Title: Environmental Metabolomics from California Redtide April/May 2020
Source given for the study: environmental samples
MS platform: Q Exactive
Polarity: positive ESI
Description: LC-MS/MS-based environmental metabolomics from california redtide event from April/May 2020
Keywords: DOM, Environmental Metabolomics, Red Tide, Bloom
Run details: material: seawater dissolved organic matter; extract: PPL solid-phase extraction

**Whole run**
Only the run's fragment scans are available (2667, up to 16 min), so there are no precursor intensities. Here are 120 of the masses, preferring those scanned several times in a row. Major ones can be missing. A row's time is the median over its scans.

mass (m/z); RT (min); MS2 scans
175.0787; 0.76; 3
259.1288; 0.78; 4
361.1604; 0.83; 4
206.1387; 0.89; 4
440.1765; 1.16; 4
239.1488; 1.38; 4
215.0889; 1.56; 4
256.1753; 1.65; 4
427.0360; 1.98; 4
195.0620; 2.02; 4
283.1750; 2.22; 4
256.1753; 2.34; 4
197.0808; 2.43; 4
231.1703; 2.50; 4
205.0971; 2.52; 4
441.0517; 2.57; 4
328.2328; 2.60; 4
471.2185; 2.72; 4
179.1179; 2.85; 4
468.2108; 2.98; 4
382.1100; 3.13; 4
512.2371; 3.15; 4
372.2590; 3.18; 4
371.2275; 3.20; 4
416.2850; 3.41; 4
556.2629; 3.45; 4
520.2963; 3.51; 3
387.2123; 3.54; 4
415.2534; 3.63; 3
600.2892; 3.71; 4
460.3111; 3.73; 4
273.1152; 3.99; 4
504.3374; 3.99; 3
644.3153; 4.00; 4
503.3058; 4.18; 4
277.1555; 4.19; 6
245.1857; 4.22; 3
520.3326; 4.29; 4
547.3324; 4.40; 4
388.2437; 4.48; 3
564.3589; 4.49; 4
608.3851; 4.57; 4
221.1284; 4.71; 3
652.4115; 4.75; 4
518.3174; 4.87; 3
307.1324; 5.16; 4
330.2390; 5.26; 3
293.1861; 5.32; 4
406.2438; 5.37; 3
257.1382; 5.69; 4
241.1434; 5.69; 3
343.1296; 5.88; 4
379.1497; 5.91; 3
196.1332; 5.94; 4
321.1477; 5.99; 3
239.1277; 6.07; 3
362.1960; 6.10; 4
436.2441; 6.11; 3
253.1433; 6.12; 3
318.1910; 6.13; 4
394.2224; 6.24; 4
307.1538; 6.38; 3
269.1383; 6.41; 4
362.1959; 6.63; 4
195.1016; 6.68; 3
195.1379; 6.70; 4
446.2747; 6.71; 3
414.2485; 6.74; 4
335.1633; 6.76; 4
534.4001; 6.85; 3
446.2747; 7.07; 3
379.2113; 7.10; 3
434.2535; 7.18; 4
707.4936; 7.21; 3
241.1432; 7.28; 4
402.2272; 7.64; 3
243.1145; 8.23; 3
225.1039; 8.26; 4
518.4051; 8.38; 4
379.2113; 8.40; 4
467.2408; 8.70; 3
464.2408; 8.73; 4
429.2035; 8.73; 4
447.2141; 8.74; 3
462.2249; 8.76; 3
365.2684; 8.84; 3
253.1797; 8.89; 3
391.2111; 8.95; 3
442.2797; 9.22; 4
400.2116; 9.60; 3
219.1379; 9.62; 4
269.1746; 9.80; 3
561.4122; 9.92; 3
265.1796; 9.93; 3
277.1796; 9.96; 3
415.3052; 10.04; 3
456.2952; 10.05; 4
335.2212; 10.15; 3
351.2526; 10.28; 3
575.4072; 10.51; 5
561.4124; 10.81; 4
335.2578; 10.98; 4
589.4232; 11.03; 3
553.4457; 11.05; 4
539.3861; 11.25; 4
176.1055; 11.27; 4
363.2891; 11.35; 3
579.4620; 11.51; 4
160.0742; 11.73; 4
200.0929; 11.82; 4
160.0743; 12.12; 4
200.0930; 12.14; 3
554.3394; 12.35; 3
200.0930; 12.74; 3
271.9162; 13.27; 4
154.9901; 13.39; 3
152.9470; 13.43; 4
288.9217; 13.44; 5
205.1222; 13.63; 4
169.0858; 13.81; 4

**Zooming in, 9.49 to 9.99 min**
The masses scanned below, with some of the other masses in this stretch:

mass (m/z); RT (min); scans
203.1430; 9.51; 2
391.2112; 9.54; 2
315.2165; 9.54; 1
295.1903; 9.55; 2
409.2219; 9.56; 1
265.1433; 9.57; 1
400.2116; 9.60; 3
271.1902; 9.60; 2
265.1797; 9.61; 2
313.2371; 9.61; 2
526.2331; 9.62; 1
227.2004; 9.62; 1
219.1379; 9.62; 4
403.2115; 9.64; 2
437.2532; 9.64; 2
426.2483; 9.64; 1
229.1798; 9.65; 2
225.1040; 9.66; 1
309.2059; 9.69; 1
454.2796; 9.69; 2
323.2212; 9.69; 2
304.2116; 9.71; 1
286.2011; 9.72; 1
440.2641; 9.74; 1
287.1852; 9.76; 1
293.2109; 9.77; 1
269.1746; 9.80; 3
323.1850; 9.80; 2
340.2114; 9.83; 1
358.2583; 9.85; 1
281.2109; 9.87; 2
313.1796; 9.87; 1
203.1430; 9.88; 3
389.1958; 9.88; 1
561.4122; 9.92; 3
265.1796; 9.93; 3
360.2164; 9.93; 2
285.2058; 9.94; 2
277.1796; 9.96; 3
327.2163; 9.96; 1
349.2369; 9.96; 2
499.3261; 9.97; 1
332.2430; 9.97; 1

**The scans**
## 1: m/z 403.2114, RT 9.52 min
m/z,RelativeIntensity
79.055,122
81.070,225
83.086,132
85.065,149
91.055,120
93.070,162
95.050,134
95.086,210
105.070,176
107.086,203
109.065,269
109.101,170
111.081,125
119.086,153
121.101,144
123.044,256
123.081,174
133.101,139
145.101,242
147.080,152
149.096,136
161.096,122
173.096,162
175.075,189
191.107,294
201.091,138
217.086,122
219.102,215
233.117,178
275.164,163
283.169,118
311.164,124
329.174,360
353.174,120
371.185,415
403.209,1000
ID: Precursor loses CH4O to 371.185. Tentative formulas, best first: C23H31O6+, score 0.87. If C23H31O6+: fragments: 371.185 C22H27O5+, 329.174 C20H25O4+, 283.169 C19H23O2+, 275.164 C17H23O3+, 233.117 C14H17O3+, 219.102 C13H15O3+, 217.086 C13H13O3+, 201.091 C13H13O2+, 191.107 C12H15O2+, 175.075 C11H11O2+, 173.096 C12H13O+, 161.096 C11H13O+, 149.096 C10H13O+, 147.080 C10H11O+, 145.101 C11H13+, 123.044 C7H7O2+, 119.086 C9H11+, 111.081 C7H11O+, 109.101 C8H13+, 109.065 C7H9O+, 107.086 C8H11+, 105.070 C8H9+, 95.086 C7H11+, 95.050 C6H7O+, 93.070 C7H9+, 91.055 C7H7+, 85.065 C5H9O+, 83.086 C6H11+, 81.070 C6H9+, 79.055 C6H7+.

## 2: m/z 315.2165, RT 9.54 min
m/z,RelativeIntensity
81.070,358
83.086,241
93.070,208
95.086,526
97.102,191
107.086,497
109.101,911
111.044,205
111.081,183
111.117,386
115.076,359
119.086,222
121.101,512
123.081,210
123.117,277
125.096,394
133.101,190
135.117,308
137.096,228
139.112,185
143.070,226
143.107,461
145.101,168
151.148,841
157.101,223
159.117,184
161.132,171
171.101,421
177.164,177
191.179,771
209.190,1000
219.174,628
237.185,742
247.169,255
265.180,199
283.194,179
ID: Likely formula C17H30O5 ([M+H]+, ion C17H31O5+). Confidence 0.90.
Peaks:
  m/z 81.070 C6H9+
  m/z 83.086 C6H11+
  m/z 93.070 C7H9+
  m/z 95.086 C7H11+
  m/z 97.102 C7H13+
  m/z 107.086 C8H11+
  m/z 109.101 C8H13+
  m/z 111.044 C6H7O2+
  m/z 111.081 C7H11O+
  m/z 111.117 C8H15+
  m/z 115.076 C6H11O2+
  m/z 119.086 C9H11+
  m/z 123.117 C9H15+ (loss of C8H16O5)
  m/z 125.096 C8H13O+ (loss of C9H18O4)
  m/z 135.117 C10H15+ (loss of C7H16O5)
  m/z 137.096 C9H13O+ (loss of C8H18O4)
  m/z 139.112 C9H15O+ (loss of C8H16O4)
  m/z 143.070 C7H11O3+ (loss of C10H20O2)
  m/z 143.107 C8H15O2+ (loss of C9H16O3)
  m/z 145.101 C11H13+
  m/z 151.148 C11H19+ (loss of C6H12O5)
  m/z 157.101 C12H13+
  m/z 159.117 C12H15+
  m/z 161.132 C12H17+
  m/z 171.101 C9H15O3+ (loss of C8H16O2)
  m/z 177.164 C13H21+ (loss of C4H10O5)
  m/z 191.179 C14H23+ (loss of C3H8O5)
  m/z 209.190 C14H25O+ (loss of C3H6O4)
  m/z 219.174 C15H23O+
  m/z 237.185 C15H25O2+ (loss of C2H6O3)
  m/z 247.169 C16H23O2+
  m/z 265.180 C16H25O3+

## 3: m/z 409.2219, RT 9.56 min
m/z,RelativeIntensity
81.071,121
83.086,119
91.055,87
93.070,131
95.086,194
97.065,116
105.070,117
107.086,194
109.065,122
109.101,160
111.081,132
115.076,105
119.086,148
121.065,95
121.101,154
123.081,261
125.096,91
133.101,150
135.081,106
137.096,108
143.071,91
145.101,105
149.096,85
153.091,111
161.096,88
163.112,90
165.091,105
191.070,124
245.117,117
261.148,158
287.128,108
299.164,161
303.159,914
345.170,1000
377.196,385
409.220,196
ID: Likely formula C22H32O7 ([M+H]+, ion C22H33O7+). Confidence 0.88.
Peaks:
  m/z 81.071 C6H9+
  m/z 83.086 C6H11+
  m/z 91.055 C7H7+
  m/z 93.070 C7H9+
  m/z 95.086 C7H11+
  m/z 97.065 C6H9O+
  m/z 105.070 C8H9+
  m/z 107.086 C8H11+
  m/z 109.065 C7H9O+
  m/z 109.101 C8H13+
  m/z 111.081 C7H11O+
  m/z 115.076 C6H11O2+
  m/z 119.086 C9H11+
  m/z 121.065 C8H9O+
  m/z 125.096 C8H13O+
  m/z 135.081 C9H11O+
  m/z 137.096 C9H13O+
  m/z 143.071 C7H11O3+
  m/z 145.101 C11H13+
  m/z 149.096 C10H13O+
  m/z 153.091 C9H13O2+
  m/z 161.096 C11H13O+
  m/z 163.112 C11H15O+
  m/z 165.091 C10H13O2+
  m/z 191.070 C11H11O3+
  m/z 245.117 C15H17O3+ (loss of C7H16O4)
  m/z 261.148 C16H21O3+ (loss of C6H12O4)
  m/z 299.164 C19H23O3+
  m/z 303.159 C18H23O4+ (loss of C4H10O3)
  m/z 345.170 C20H25O5+
  m/z 377.196 C21H29O6+ (loss of CH4O)
  m/z 409.220 C22H33O7+ (precursor)

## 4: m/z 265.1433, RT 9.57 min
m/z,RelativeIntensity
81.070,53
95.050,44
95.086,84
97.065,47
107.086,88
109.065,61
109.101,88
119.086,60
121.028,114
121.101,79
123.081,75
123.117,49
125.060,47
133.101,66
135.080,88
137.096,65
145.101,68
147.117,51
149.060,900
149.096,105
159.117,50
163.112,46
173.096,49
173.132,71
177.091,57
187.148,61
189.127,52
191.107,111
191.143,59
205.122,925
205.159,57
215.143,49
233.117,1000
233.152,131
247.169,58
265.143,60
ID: Tentatively methyl 6-(4-ethoxyphenyl)-6-oxohexanoate, CCOc1ccc(C(=O)CCCCC(=O)OC)cc1 or a related isomer (C15H20O4, [M+H]+). Confidence 0.51.
Peaks:
  m/z 81.070 C6H9+ (loss of C9H12O4)
  m/z 95.050 C6H7O+ (loss of C9H14O3)
  m/z 95.086 C7H11+ (loss of C8H10O4)
  m/z 97.065 C6H9O+ (loss of C9H12O3)
  m/z 107.086 C8H11+ (loss of C7H10O4)
  m/z 109.065 C7H9O+ (loss of C8H12O3)
  m/z 109.101 C8H13+ (loss of C7H8O4)
  m/z 119.086 C9H11+ (loss of C6H10O4)
  m/z 121.028 C7H5O2+ (loss of C8H16O2)
  m/z 123.117 C9H15+ (loss of C6H6O4)
  m/z 125.060 C7H9O2+ (loss of C8H12O2)
  m/z 135.080 C9H11O+ (loss of C6H10O3)
  m/z 137.096 C9H13O+ (loss of C6H8O3)
  m/z 145.101 C11H13+ (loss of C4H8O4)
  m/z 147.117 C11H15+ (loss of C4H6O4)
  m/z 149.060 C9H9O2+ (loss of C6H12O2)
  m/z 149.096 C10H13O+ (loss of C5H8O3)
  m/z 159.117 C12H15+ (loss of C3H6O4)
  m/z 163.112 C11H15O+ (loss of C4H6O3)
  m/z 173.096 C12H13O+ (loss of C3H8O3)
  m/z 173.132 C13H17+ (loss of C2H4O4)
  m/z 177.091 C11H13O2+ (loss of C4H8O2)
  m/z 187.148 C14H19+ (loss of CH2O4)
  m/z 189.127 C13H17O+ (loss of C2H4O3)
  m/z 191.107 C12H15O2+ (loss of C3H6O2)
  m/z 191.143 C13H19O+ (loss of C2H2O3)
  m/z 205.122 C13H17O2+ (loss of C2H4O2)
  m/z 233.117 C14H17O3+ (loss of CH4O)
  m/z 265.143 C15H21O4+ (precursor)
Chance of each structure for C15H20O4 [M+H]+:
  methyl 6-(4-ethoxyphenyl)-6-oxohexanoate, CCOc1ccc(C(=O)CCCCC(=O)OC)cc1 (0.44)
  something else (0.56)

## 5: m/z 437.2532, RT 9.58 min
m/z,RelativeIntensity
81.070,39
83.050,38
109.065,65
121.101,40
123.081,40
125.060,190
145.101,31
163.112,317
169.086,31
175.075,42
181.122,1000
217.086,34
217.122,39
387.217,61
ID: Likely formula C24H36O7 ([M+H]+, ion C24H37O7+). Confidence 0.72.
Peaks:
  m/z 109.065 C7H9O+
  m/z 125.060 C7H9O2+
  m/z 163.112 C11H15O+
  m/z 175.075 C11H11O2+
  m/z 181.122 C11H17O2+
  m/z 387.217 C23H31O5+

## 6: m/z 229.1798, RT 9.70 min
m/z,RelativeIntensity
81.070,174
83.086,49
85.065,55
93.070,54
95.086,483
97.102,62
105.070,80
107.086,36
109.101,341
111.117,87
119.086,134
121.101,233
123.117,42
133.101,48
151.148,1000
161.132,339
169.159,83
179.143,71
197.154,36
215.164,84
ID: Likely formula C13H24O3 ([M+H]+, ion C13H25O3+). Confidence 0.96.
Peaks:
  m/z 81.070 C6H9+ (loss of C7H16O3)
  m/z 83.086 C6H11+ (loss of C7H14O3)
  m/z 85.065 C5H9O+ (loss of C8H16O2)
  m/z 93.070 C7H9+
  m/z 95.086 C7H11+ (loss of C6H14O3)
  m/z 97.102 C7H13+ (loss of C6H12O3)
  m/z 105.070 C8H9+
  m/z 109.101 C8H13+ (loss of C5H12O3)
  m/z 111.117 C8H15+ (loss of C5H10O3)
  m/z 119.086 C9H11+
  m/z 123.117 C9H15+ (loss of C4H10O3)
  m/z 151.148 C11H19+ (loss of C2H6O3)
  m/z 161.132 C12H17+
  m/z 169.159 C11H21O+ (loss of C2H4O2)
  m/z 179.143 C12H19O+
  m/z 215.164 C12H23O3+ (loss of CH2)

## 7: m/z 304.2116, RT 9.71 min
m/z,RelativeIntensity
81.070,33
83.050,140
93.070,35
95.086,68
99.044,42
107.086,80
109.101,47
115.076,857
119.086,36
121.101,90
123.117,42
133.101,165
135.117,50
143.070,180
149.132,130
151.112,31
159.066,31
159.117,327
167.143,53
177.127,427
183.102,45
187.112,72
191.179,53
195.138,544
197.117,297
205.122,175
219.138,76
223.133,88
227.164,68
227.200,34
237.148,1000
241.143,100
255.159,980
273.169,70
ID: Ion formula C15H30NO5+; adduct and structure open. Confidence 1.00.
Peaks:
  m/z 83.050 C5H7O+
  m/z 95.086 C7H11+
  m/z 99.044 C5H7O2+
  m/z 107.086 C8H11+
  m/z 109.101 C8H13+ (loss of C7H17NO5)
  m/z 115.076 C6H11O2+ (loss of C9H19NO3)
  m/z 123.117 C9H15+ (loss of C6H15NO5)
  m/z 135.117 C10H15+
  m/z 143.070 C7H11O3+ (loss of C8H19NO2)
  m/z 149.132 C11H17+
  m/z 159.117 C12H15+
  m/z 167.143 C11H19O+ (loss of C4H11NO4)
  m/z 177.127 C12H17O+
  m/z 187.112 C13H15O+
  m/z 191.179 C14H23+
  m/z 195.138 C12H19O2+
  m/z 205.122 C13H17O2+
  m/z 219.138 C14H19O2+
  m/z 223.133 C13H19O3+
  m/z 227.164 C13H23O3+ (loss of C2H7NO2)
  m/z 237.148 C14H21O3+
  m/z 241.143 C13H21O4+
  m/z 255.159 C14H23O4+
  m/z 273.169 C14H25O5+ (loss of CH5N)

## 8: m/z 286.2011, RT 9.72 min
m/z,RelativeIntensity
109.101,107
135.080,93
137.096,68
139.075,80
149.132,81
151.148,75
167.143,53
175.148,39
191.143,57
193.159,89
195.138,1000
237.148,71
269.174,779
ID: Ion formula C15H28NO4+; adduct and structure open. Confidence 1.00.
Peaks:
  m/z 109.101 C8H13+ (loss of C7H15NO4)
  m/z 135.080 C9H11O+
  m/z 137.096 C9H13O+ (loss of C6H15NO3)
  m/z 139.075 C8H11O2+ (loss of C7H17NO2)
  m/z 149.132 C11H17+ (loss of C4H11NO4)
  m/z 151.148 C11H19+ (loss of C4H9NO4)
  m/z 167.143 C11H19O+ (loss of C4H9NO3)
  m/z 191.143 C13H19O+
  m/z 193.159 C13H21O+ (loss of C2H7NO3)
  m/z 195.138 C12H19O2+ (loss of C3H9NO2)
  m/z 237.148 C14H21O3+
  m/z 269.174 C15H25O4+ (loss of NH3)

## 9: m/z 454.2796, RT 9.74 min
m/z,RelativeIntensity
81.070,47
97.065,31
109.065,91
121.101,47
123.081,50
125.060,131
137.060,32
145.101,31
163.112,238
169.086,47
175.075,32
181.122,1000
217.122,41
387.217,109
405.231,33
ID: Comes out with scan 5, and together they fit one molecule, C24H36O7, as [M+H]+ there and [M+NH4]+ here. The ion is then C24H40NO7+.
Peaks:
  m/z 81.070 C6H9+
  m/z 109.065 C7H9O+
  m/z 125.060 C7H9O2+
  m/z 163.112 C11H15O+
  m/z 169.086 C9H13O3+
  m/z 181.122 C11H17O2+
  m/z 217.122 C14H17O2+
  m/z 387.217 C23H31O5+

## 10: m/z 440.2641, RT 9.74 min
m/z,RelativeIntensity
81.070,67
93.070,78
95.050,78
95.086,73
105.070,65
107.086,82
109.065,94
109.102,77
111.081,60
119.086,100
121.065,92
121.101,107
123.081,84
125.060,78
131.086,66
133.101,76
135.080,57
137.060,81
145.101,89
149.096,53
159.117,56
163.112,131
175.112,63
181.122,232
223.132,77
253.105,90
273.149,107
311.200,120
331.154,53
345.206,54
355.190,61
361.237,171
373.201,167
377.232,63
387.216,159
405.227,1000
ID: Likely formula C23H34O7 ([M+NH4]+, ion C23H38NO7+). Confidence 0.99.
Peaks:
  m/z 81.070 C6H9+
  m/z 93.070 C7H9+
  m/z 95.050 C6H7O+
  m/z 95.086 C7H11+
  m/z 105.070 C8H9+
  m/z 107.086 C8H11+
  m/z 109.065 C7H9O+
  m/z 109.102 C8H13+
  m/z 111.081 C7H11O+
  m/z 119.086 C9H11+
  m/z 121.065 C8H9O+
  m/z 125.060 C7H9O2+
  m/z 131.086 C10H11+
  m/z 135.080 C9H11O+
  m/z 137.060 C8H9O2+
  m/z 145.101 C11H13+
  m/z 149.096 C10H13O+
  m/z 159.117 C12H15+
  m/z 163.112 C11H15O+
  m/z 175.112 C12H15O+
  m/z 181.122 C11H17O2+
  m/z 311.200 C21H27O2+
  m/z 345.206 C21H29O4+
  m/z 355.190 C22H27O4+
  m/z 361.237 C22H33O4+ (loss of CH5NO3)
  m/z 373.201 C22H29O5+
  m/z 377.232 C22H33O5+ (loss of CH5NO2)
  m/z 405.227 C23H33O6+ (loss of H2O + NH3)

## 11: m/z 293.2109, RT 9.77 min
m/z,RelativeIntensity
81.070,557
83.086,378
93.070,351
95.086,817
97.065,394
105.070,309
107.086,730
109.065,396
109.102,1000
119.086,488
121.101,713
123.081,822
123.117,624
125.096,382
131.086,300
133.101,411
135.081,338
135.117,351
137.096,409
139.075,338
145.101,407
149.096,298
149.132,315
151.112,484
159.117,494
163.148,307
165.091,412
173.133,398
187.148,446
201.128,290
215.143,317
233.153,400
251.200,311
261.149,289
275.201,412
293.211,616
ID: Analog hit: 6-Oxocativic acid | CC1=CC(=O)C2C(C)(C)CCCC2(C)C1CCC(C)CC(=O)O | [M+H]+ | delta -28.0313 | -C2H4. That gives C18H28O3 ([M+H]+). The link is tentative.
Peaks:
  m/z 81.070 C6H9+
  m/z 83.086 C6H11+
  m/z 93.070 C7H9+
  m/z 95.086 C7H11+ (loss of C11H18O3)
  m/z 97.065 C6H9O+ (loss of C12H20O2)
  m/z 105.070 C8H9+ (loss of C10H20O3)
  m/z 107.086 C8H11+ (loss of C10H18O3)
  m/z 109.065 C7H9O+ (loss of C11H20O2)
  m/z 109.102 C8H13+ (loss of C10H16O3)
  m/z 119.086 C9H11+ (loss of C9H18O3)
  m/z 123.117 C9H15+ (loss of C9H14O3)
  m/z 131.086 C10H11+ (loss of C8H18O3)
  m/z 135.081 C9H11O+ (loss of C9H18O2)
  m/z 135.117 C10H15+ (loss of C8H14O3)
  m/z 137.096 C9H13O+ (loss of C9H16O2)
  m/z 145.101 C11H13+ (loss of C7H16O3)
  m/z 149.096 C10H13O+ (loss of C8H16O2)
  m/z 149.132 C11H17+ (loss of C7H12O3)
  m/z 151.112 C10H15O+ (loss of C8H14O2)
  m/z 159.117 C12H15+ (loss of C6H14O3)
  m/z 165.091 C10H13O2+ (loss of C8H16O)
  m/z 173.133 C13H17+ (loss of C5H12O3)
  m/z 187.148 C14H19+ (loss of C4H10O3)
  m/z 275.201 C18H27O2+ (loss of H2O)
  m/z 293.211 C18H29O3+ (precursor)

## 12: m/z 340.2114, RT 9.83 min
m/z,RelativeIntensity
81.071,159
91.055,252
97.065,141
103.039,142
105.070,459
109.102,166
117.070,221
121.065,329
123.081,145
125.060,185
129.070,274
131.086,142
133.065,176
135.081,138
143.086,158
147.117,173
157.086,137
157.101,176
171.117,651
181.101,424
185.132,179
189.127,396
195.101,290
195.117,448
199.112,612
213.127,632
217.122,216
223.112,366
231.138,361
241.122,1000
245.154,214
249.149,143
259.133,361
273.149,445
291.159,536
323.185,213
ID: Likely formula C18H26O5 ([M+NH4]+, ion C18H30NO5+). Confidence 0.99.
Peaks:
  m/z 81.071 C6H9+
  m/z 91.055 C7H7+
  m/z 97.065 C6H9O+
  m/z 103.039 C4H7O3+
  m/z 105.070 C8H9+
  m/z 109.102 C8H13+
  m/z 117.070 C9H9+
  m/z 121.065 C8H9O+
  m/z 125.060 C7H9O2+
  m/z 129.070 C10H9+
  m/z 131.086 C10H11+
  m/z 133.065 C9H9O+
  m/z 135.081 C9H11O+
  m/z 143.086 C11H11+
  m/z 147.117 C11H15+ (loss of C7H15NO5)
  m/z 157.086 C8H13O3+ (loss of C10H17NO2)
  m/z 157.101 C12H13+
  m/z 171.117 C13H15+
  m/z 181.101 C14H13+
  m/z 185.132 C14H17+
  m/z 189.127 C13H17O+ (loss of C5H13NO4)
  m/z 195.101 C11H15O3+ (loss of C7H15NO2)
  m/z 195.117 C15H15+
  m/z 213.127 C15H17O+
  m/z 223.112 C16H15O+
  m/z 231.138 C15H19O2+
  m/z 241.122 C16H17O2+
  m/z 245.154 C16H21O2+
  m/z 249.149 C15H21O3+ (loss of C3H9NO2)
  m/z 259.133 C16H19O3+
  m/z 273.149 C17H21O3+
  m/z 291.159 C17H23O4+
  m/z 323.185 C18H27O5+ (loss of NH3)

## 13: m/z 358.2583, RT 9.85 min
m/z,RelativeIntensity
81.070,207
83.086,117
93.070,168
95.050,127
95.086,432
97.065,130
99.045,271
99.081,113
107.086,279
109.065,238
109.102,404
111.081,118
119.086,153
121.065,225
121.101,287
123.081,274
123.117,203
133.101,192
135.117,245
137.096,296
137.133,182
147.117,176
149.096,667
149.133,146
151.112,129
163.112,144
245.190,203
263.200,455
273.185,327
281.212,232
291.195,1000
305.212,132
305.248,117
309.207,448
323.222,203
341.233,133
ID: Ion formula C19H36NO5+; adduct and structure open. Confidence 1.00.
Peaks:
  m/z 81.070 C6H9+
  m/z 83.086 C6H11+
  m/z 93.070 C7H9+
  m/z 95.050 C6H7O+
  m/z 95.086 C7H11+
  m/z 97.065 C6H9O+
  m/z 99.045 C5H7O2+
  m/z 99.081 C6H11O+
  m/z 107.086 C8H11+
  m/z 109.065 C7H9O+
  m/z 109.102 C8H13+
  m/z 111.081 C7H11O+
  m/z 119.086 C9H11+
  m/z 121.065 C8H9O+
  m/z 123.117 C9H15+
  m/z 135.117 C10H15+
  m/z 137.096 C9H13O+
  m/z 137.133 C10H17+
  m/z 147.117 C11H15+
  m/z 149.096 C10H13O+
  m/z 149.133 C11H17+
  m/z 151.112 C10H15O+
  m/z 163.112 C11H15O+
  m/z 245.190 C17H25O+
  m/z 263.200 C17H27O2+
  m/z 273.185 C18H25O2+
  m/z 281.212 C17H29O3+ (loss of C2H7NO2)
  m/z 291.195 C18H27O3+
  m/z 305.212 C19H29O3+ (loss of 2 H2O + NH3)
  m/z 309.207 C18H29O4+
  m/z 323.222 C19H31O4+ (loss of H2O + NH3)
  m/z 341.233 C19H33O5+ (loss of NH3)

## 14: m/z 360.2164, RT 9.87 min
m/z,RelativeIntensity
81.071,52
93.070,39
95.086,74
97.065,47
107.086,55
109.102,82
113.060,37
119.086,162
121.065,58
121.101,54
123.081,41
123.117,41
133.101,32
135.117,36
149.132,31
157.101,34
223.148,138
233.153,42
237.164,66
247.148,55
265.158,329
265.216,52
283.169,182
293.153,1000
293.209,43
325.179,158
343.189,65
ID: Likely formula C21H26O4 ([M+NH4]+, ion C21H30NO4+). Confidence 0.96.
Peaks:
  m/z 81.071 C6H9+
  m/z 95.086 C7H11+
  m/z 97.065 C6H9O+
  m/z 107.086 C8H11+
  m/z 109.102 C8H13+
  m/z 119.086 C9H11+
  m/z 121.065 C8H9O+
  m/z 123.117 C9H15+
  m/z 223.148 C17H19+ (loss of C4H11NO4)
  m/z 233.153 C15H21O2+ (loss of C6H9NO2)
  m/z 237.164 C18H21+ (loss of C3H9NO4)
  m/z 247.148 C19H19+
  m/z 265.158 C19H21O+
  m/z 293.153 C20H21O2+

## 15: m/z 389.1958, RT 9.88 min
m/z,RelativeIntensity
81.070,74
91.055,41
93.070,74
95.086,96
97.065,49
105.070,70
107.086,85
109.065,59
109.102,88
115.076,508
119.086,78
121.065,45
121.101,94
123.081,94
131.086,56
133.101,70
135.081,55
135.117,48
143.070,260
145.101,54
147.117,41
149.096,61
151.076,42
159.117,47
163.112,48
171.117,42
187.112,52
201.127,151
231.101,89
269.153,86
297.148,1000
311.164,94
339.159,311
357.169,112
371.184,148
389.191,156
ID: Ion formula C22H29O6+; adduct and structure open. Confidence 1.00.
Peaks:
  m/z 81.070 C6H9+
  m/z 91.055 C7H7+
  m/z 93.070 C7H9+
  m/z 95.086 C7H11+
  m/z 97.065 C6H9O+
  m/z 105.070 C8H9+
  m/z 107.086 C8H11+
  m/z 109.065 C7H9O+
  m/z 109.102 C8H13+
  m/z 115.076 C6H11O2+
  m/z 119.086 C9H11+
  m/z 121.065 C8H9O+
  m/z 131.086 C10H11+
  m/z 135.081 C9H11O+
  m/z 135.117 C10H15+
  m/z 143.070 C7H11O3+
  m/z 145.101 C11H13+
  m/z 147.117 C11H15+
  m/z 149.096 C10H13O+
  m/z 151.076 C9H11O2+
  m/z 159.117 C12H15+
  m/z 163.112 C11H15O+
  m/z 171.117 C13H15+
  m/z 187.112 C13H15O+
  m/z 201.127 C14H17O+ (loss of C8H12O5)
  m/z 231.101 C14H15O3+ (loss of C8H14O3)
  m/z 269.153 C18H21O2+ (loss of C4H8O4)
  m/z 297.148 C19H21O3+ (loss of C3H8O3)
  m/z 311.164 C20H23O3+ (loss of C2H6O3)
  m/z 339.159 C21H23O4+
  m/z 357.169 C21H25O5+ (loss of CH4O)

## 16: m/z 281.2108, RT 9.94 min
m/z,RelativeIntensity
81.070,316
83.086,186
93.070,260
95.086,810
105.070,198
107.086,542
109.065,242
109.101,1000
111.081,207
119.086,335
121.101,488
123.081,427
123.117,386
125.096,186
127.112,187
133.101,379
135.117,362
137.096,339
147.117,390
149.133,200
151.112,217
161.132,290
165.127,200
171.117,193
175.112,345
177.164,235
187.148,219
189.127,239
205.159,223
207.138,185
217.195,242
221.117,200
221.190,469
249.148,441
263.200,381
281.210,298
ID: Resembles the [M+H-H2O]+ spectrum of 5-hydroxyculmorin (CC1(C)C(O)CCC2(C)C3C(O)CC2(C)C(O)C31, m/z 237.1849); the precursor differs by +C2H4O. That gives C17H29O3+. The link is tentative.
Peaks:
  m/z 81.070 C6H9+
  m/z 83.086 C6H11+ (loss of C11H18O3)
  m/z 93.070 C7H9+ (loss of C10H20O3)
  m/z 95.086 C7H11+ (loss of C10H18O3)
  m/z 105.070 C8H9+ (loss of C9H20O3)
  m/z 107.086 C8H11+ (loss of C9H18O3)
  m/z 109.065 C7H9O+ (loss of C10H20O2)
  m/z 109.101 C8H13+ (loss of C9H16O3)
  m/z 111.081 C7H11O+ (loss of C10H18O2)
  m/z 119.086 C9H11+ (loss of C8H18O3)
  m/z 123.117 C9H15+ (loss of C8H14O3)
  m/z 125.096 C8H13O+ (loss of C9H16O2)
  m/z 127.112 C8H15O+ (loss of C9H14O2)
  m/z 135.117 C10H15+ (loss of C7H14O3)
  m/z 137.096 C9H13O+ (loss of C8H16O2)
  m/z 147.117 C11H15+ (loss of C6H14O3)
  m/z 149.133 C11H17+ (loss of C6H12O3)
  m/z 151.112 C10H15O+ (loss of C7H14O2)
  m/z 161.132 C12H17+ (loss of C5H12O3)
  m/z 165.127 C11H17O+ (loss of C6H12O2)
  m/z 177.164 C13H21+ (loss of C4H8O3)
  m/z 205.159 C14H21O+ (loss of C3H8O2)
  m/z 207.138 C13H19O2+ (loss of C4H10O)
  m/z 221.190 C15H25O+ (loss of C2H4O2)
  m/z 281.210 C17H29O3+ (precursor)

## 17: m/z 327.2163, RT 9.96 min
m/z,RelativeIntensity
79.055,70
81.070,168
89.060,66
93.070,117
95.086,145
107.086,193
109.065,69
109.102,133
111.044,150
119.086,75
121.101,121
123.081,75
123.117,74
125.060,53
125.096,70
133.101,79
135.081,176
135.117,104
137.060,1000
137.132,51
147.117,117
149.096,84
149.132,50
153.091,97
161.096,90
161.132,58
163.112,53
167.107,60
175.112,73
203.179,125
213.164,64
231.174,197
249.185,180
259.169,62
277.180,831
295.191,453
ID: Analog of methyl (2E,6E,10R)-10,11-dihydroxy-3,7,11-trimethyldodeca-2,6-dienoate (COC(=O)C=C(C)CCC=C(C)CCC(O)C(C)(C)O); mass difference +42.0106, +C2H2O. Formula C18H30O5, [M+H]+. The formula is firmer than the structure.
Peaks:
  m/z 79.055 C6H7+
  m/z 81.070 C6H9+
  m/z 93.070 C7H9+
  m/z 95.086 C7H11+
  m/z 107.086 C8H11+
  m/z 109.065 C7H9O+
  m/z 109.102 C8H13+
  m/z 119.086 C9H11+
  m/z 123.117 C9H15+
  m/z 125.096 C8H13O+
  m/z 135.081 C9H11O+ (loss of C9H20O4)
  m/z 135.117 C10H15+ (loss of C8H16O5)
  m/z 137.060 C8H9O2+ (loss of C10H22O3)
  m/z 147.117 C11H15+ (loss of C7H16O5)
  m/z 149.096 C10H13O+ (loss of C8H18O4)
  m/z 149.132 C11H17+ (loss of C7H14O5)
  m/z 153.091 C9H13O2+ (loss of C9H18O3)
  m/z 161.096 C11H13O+
  m/z 163.112 C11H15O+ (loss of C7H16O4)
  m/z 167.107 C10H15O2+ (loss of C8H16O3)
  m/z 175.112 C12H15O+
  m/z 231.174 C16H23O+
  m/z 249.185 C16H25O2+ (loss of C2H6O3)
  m/z 259.169 C17H23O2+
  m/z 277.180 C17H25O3+
  m/z 295.191 C17H27O4+ (loss of CH4O)

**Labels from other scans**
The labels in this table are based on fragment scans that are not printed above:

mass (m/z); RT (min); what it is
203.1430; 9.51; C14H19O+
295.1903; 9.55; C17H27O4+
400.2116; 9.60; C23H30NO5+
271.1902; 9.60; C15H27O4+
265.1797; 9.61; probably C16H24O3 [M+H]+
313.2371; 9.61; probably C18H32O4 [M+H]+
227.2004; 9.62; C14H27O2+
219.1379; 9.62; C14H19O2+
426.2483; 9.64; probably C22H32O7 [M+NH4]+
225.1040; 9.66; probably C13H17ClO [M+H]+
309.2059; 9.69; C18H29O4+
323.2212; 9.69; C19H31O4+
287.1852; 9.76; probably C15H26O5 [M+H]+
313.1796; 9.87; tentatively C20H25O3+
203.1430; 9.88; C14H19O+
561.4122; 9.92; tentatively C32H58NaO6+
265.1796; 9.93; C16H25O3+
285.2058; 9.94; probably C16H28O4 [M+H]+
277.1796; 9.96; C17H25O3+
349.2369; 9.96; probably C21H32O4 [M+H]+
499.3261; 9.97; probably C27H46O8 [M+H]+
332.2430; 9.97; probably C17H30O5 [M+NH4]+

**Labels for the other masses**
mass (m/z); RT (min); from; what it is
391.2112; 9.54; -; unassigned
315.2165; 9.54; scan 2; probably C17H30O5 [M+H]+
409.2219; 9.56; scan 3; probably C22H32O7 [M+H]+
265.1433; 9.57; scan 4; tentatively methyl 6-(4-ethoxyphenyl)-6-oxohexanoate or an isomer, C15H20O4 [M+H]+
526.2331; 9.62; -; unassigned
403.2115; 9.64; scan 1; unassigned
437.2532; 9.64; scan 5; probably C24H36O7 [M+H]+
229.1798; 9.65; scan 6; probably C13H24O3 [M+H]+
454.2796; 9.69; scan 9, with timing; probably [M+NH4]+ of the molecule that gives 437.2532 (C24H36O7)
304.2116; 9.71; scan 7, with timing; probably [M+NH4]+ of the molecule that gives 287.1852 (C15H26O5)
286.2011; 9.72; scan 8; C15H28NO4+
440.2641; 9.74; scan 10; probably C23H34O7 [M+NH4]+
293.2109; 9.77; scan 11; probably C18H28O3 [M+H]+
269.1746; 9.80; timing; probably [M+H-H2O]+ of the molecule that gives 287.1852 (C15H26O5)
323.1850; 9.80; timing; probably [M+H]+ of the molecule that gives 340.2114 (C18H26O5)
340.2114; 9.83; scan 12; probably C18H26O5 [M+NH4]+
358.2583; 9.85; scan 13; C19H36NO5+
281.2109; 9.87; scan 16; C17H29O3+
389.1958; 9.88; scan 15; C22H29O6+
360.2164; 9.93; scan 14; probably C21H26O4 [M+NH4]+
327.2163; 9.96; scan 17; probably C18H30O5 [M+H]+

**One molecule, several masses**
- At 9.64 min, 2 masses probably come from one molecule, C24H36O7: 437.2532 [M+H]+ and 454.2796 [M+NH4]+.
- At 9.76 min, 3 masses probably come from one molecule, C15H26O5: 287.1852 [M+H]+, 304.2116 [M+NH4]+ and 269.1746 [M+H-H2O]+.
- At 9.83 min, 2 masses probably come from one molecule, C18H26O5: 340.2114 [M+NH4]+ and 323.1850 [M+H]+.